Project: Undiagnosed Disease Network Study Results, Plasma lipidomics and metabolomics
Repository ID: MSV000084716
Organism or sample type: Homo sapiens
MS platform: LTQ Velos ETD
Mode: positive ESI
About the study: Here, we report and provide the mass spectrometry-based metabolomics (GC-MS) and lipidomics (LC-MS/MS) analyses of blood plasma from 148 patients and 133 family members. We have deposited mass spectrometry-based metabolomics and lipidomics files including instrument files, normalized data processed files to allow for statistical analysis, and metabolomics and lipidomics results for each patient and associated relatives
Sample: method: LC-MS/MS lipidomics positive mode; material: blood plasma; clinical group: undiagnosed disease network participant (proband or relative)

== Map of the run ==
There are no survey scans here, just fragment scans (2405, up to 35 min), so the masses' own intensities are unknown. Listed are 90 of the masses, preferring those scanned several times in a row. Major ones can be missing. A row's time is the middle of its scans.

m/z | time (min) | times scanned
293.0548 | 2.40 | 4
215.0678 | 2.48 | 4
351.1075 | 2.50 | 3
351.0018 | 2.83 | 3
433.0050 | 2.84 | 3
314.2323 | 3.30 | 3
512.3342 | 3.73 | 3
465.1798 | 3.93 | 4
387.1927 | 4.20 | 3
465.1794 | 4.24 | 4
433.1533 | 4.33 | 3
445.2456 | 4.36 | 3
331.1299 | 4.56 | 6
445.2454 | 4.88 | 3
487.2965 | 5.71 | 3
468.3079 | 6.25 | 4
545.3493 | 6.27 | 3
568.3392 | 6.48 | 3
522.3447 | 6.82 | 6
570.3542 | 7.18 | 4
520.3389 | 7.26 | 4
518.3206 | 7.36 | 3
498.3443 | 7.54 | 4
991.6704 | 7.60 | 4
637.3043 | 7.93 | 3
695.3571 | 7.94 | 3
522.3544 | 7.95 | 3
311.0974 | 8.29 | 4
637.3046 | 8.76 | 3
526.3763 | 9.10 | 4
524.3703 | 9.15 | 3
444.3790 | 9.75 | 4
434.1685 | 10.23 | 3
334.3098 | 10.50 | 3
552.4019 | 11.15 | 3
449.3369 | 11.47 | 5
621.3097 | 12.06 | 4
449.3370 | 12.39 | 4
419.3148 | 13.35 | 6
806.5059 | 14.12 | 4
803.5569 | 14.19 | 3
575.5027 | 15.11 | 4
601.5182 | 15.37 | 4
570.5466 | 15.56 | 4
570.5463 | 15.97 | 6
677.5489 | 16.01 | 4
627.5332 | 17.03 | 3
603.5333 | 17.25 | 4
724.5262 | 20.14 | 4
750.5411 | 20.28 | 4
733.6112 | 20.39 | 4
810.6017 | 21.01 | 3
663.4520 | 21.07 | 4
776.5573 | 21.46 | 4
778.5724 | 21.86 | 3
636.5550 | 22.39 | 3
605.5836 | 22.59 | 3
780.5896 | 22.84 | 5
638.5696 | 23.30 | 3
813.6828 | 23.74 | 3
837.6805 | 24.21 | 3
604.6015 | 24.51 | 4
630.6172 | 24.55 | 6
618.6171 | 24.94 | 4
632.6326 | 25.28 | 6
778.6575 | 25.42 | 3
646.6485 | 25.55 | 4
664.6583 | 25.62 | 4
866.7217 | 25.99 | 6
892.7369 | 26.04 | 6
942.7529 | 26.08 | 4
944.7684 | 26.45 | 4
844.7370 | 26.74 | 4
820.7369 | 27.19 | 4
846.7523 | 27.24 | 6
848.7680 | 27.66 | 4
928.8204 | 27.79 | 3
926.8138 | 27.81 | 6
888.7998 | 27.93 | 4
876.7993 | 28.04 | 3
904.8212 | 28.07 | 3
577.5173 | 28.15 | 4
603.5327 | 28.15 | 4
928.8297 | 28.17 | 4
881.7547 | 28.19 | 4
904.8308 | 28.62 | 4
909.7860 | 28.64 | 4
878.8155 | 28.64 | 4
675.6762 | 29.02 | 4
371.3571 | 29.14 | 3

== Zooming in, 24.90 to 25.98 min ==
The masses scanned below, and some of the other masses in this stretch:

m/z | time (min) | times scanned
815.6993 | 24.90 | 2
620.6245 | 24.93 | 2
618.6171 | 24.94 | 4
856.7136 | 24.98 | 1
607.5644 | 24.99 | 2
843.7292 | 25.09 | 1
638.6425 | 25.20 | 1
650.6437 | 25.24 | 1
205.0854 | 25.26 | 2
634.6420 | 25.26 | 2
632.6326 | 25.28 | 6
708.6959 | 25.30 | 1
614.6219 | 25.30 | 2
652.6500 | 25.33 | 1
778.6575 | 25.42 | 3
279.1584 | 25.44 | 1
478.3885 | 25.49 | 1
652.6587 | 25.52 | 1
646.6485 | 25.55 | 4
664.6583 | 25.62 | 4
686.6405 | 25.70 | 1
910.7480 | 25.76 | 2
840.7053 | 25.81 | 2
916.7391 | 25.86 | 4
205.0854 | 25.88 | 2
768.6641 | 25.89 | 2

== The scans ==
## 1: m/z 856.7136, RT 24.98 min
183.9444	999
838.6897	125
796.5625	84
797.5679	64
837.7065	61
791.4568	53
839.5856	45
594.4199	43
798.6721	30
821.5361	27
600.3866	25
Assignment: Best ion formula, uncertain: C50H99NO7P+. A better scan would help confirm this. Much of the strong signal is not assigned to this ion.

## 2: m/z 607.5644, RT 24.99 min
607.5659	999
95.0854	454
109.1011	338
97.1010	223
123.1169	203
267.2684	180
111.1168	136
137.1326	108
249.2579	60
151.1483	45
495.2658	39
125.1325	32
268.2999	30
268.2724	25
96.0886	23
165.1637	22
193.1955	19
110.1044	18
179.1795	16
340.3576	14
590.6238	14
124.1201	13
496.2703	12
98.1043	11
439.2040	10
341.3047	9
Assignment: Composition C39H75O4+; not identified further. Likely class: Glycerolipids.
Peaks:
  95.0854 = C7H11+
  97.1010 = C7H13+
  109.1011 = C8H13+
  111.1168 = C8H15+
  123.1169 = C9H15+
  125.1325 = C9H17+
  137.1326 = C10H17+
  151.1483 = C11H19+
  165.1637 = C12H21+
  193.1955 = C14H25+
  249.2579 = C18H33+
  267.2684 = C18H35O+
  607.5659 = C39H75O4+ precursor

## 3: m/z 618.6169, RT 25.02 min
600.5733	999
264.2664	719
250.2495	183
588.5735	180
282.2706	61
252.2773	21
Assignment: Composition C41H80NO2+; not identified further. A better scan would help confirm this. Much of the strong signal is not assigned to this ion.

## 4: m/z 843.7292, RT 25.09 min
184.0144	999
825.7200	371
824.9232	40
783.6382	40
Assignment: Best ion formula, uncertain: C49H100N2O6P+.

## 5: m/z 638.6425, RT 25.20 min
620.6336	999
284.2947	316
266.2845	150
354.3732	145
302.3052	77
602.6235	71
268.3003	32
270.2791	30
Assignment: Probably Cer 41:0;O2, C41H83NO3, as [M+H]+.
Peaks:
  266.2845 = C18H36N+
  284.2947 = C18H38NO+
  302.3052 = C18H40NO2+
  354.3732 = C23H48NO+
  602.6235 = C41H80NO+ (2 H2O lost)
  620.6336 = C41H82NO2+ (H2O lost)

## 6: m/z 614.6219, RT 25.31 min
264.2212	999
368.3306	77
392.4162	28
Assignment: Composition C42H80NO+; not identified further. A better scan would help confirm this. Much of the strong signal is not assigned to this ion.

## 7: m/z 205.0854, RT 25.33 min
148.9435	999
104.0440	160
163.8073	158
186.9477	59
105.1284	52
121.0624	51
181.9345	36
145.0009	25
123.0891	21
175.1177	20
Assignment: Composition C12H13O3+; not identified further. A better scan would help confirm this. Much of the strong signal is not assigned to this ion.

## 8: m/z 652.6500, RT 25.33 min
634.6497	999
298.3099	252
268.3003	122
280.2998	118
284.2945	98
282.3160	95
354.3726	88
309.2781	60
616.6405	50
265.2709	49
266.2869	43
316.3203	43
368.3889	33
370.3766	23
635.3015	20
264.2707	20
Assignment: Best ion formula, uncertain: C42H84NO3+. The selected precursor is its M+2 isotope peak.

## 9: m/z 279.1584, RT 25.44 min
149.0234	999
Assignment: Likely formula C16H22O4 ([M+H]+, ion C16H23O4+). Likely class: Benzene and substituted derivatives.
Peaks:
  149.0234 = C8H5O3+
Chance of each structure for C16H22O4 [M+H]+:
  0.27 Dibutyl phthalate, CCCCOC(=O)c1ccccc1C(=O)OCCCC
  0.07 Diisobutyl phthalate, CC(C)COC(=O)c1ccccc1C(=O)OCC(C)C
  0.06 Octyl hydrogen phthalate, CCCCCCCCOC(=O)c1ccccc1C(=O)O
  0.60 none of these

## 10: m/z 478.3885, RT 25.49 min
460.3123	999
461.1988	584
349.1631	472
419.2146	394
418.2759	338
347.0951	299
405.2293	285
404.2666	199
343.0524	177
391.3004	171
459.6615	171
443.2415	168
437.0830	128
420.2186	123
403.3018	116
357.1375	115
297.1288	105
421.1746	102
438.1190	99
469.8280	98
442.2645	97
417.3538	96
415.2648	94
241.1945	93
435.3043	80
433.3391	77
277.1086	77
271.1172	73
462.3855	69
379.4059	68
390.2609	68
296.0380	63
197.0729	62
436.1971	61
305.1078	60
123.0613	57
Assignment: Best ion formula, uncertain: C29H52NO4+. A better scan would help confirm this. Much of the strong signal is not assigned to this ion.

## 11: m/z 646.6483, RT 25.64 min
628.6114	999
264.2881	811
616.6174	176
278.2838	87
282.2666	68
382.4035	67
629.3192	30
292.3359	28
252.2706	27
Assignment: Composition C43H84NO2+; not identified further. A better scan would help confirm this.

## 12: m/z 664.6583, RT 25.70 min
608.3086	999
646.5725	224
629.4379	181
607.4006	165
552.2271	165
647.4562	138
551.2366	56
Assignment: Best ion formula, uncertain: C43H86NO3+. Much of the strong signal is not assigned to this ion.

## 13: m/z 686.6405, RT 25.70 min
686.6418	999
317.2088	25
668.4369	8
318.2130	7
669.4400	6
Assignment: Best ion formula, uncertain: C45H84NO3+. A better scan would help confirm this.

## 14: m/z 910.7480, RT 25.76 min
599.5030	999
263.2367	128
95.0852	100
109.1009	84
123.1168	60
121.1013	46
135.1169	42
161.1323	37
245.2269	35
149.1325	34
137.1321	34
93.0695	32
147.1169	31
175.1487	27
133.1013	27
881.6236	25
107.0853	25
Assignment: Best ion formula, uncertain: C57H100NO7+.
Peaks:
  95.0852 = C7H11+
  109.1009 = C8H13+
  121.1013 = C9H13+
  123.1168 = C9H15+
  135.1169 = C10H15+
  263.2367 = C18H31O+
  599.5030 = C39H67O4+

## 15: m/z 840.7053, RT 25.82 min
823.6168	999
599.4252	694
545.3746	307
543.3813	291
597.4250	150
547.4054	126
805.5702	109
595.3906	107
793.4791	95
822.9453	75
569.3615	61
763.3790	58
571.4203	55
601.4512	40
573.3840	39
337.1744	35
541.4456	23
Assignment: Best ion formula, uncertain: C53H94NO6+. A better scan would help confirm this. Much of the strong signal is not assigned to this ion.

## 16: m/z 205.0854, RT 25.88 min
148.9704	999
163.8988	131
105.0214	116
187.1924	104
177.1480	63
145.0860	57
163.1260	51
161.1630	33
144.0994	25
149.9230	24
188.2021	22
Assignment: Best ion formula, uncertain: C12H13O3+. A better scan would help confirm this. Much of the strong signal is not assigned to this ion.

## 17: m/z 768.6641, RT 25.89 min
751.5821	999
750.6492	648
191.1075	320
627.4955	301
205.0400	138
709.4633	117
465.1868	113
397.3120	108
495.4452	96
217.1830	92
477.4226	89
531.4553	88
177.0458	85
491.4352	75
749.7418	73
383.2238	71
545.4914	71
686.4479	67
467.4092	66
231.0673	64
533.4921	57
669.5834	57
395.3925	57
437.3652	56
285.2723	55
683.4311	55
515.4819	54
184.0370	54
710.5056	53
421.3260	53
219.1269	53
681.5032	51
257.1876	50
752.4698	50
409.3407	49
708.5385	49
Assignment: Best ion formula, uncertain: C53H86NO2+. A better scan would help confirm this.

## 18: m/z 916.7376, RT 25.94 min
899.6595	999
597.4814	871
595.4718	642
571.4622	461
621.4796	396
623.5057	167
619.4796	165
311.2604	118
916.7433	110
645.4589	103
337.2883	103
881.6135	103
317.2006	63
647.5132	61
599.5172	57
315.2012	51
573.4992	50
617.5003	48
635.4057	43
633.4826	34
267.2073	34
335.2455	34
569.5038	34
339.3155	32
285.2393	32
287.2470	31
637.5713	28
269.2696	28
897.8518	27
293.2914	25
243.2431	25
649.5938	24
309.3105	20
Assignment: Best ion formula, uncertain: C59H98NO6+.

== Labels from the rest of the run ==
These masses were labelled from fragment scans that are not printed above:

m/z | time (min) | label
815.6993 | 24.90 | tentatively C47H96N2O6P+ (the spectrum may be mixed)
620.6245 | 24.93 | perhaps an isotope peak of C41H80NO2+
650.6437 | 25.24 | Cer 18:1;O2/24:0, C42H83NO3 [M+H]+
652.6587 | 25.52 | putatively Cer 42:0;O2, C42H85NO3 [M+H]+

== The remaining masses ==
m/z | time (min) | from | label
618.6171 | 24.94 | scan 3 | probably C41H80NO2+ (the spectrum may be mixed)
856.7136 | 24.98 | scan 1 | tentatively C50H99NO7P+ (the spectrum may be mixed)
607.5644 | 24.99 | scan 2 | C39H75O4+
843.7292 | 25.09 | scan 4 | tentatively C49H100N2O6P+
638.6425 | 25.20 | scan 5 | likely Cer 41:0;O2, C41H83NO3 [M+H]+
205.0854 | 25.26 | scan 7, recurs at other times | probably C12H13O3+ (the spectrum may be mixed) (perhaps background, or a peak's tail)
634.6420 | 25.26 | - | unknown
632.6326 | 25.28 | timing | probably [M+H-H2O]+ of the molecule that gives 650.6437 (Cer 18:1;O2/24:0)
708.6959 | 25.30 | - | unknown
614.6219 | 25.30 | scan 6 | probably C42H80NO+ (the spectrum may be mixed)
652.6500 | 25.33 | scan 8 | perhaps an isotope peak of C42H84NO3+
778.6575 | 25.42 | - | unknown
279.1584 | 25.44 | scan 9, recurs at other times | probably C16H22O4 [M+H]+ (perhaps background, or a peak's tail)
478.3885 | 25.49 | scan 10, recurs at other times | tentatively C29H52NO4+ (the spectrum may be mixed) (perhaps background, or a peak's tail)
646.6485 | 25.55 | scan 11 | probably C43H84NO2+
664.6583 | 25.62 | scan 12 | tentatively C43H86NO3+ (the spectrum may be mixed)
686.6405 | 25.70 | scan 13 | tentatively C45H84NO3+
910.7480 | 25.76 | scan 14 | tentatively C57H100NO7+
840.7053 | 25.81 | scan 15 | tentatively C53H94NO6+ (the spectrum may be mixed)
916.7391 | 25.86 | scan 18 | tentatively C59H98NO6+
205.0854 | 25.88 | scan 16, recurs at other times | tentatively C12H13O3+ (the spectrum may be mixed) (perhaps background, or a peak's tail)
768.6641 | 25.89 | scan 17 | tentatively C53H86NO2+

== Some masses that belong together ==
- At 25.24 min, 2 masses probably come from one molecule, Cer 18:1;O2/24:0 (C42H83NO3): 650.6437 [M+H]+ and 632.6326 [M+H-H2O]+.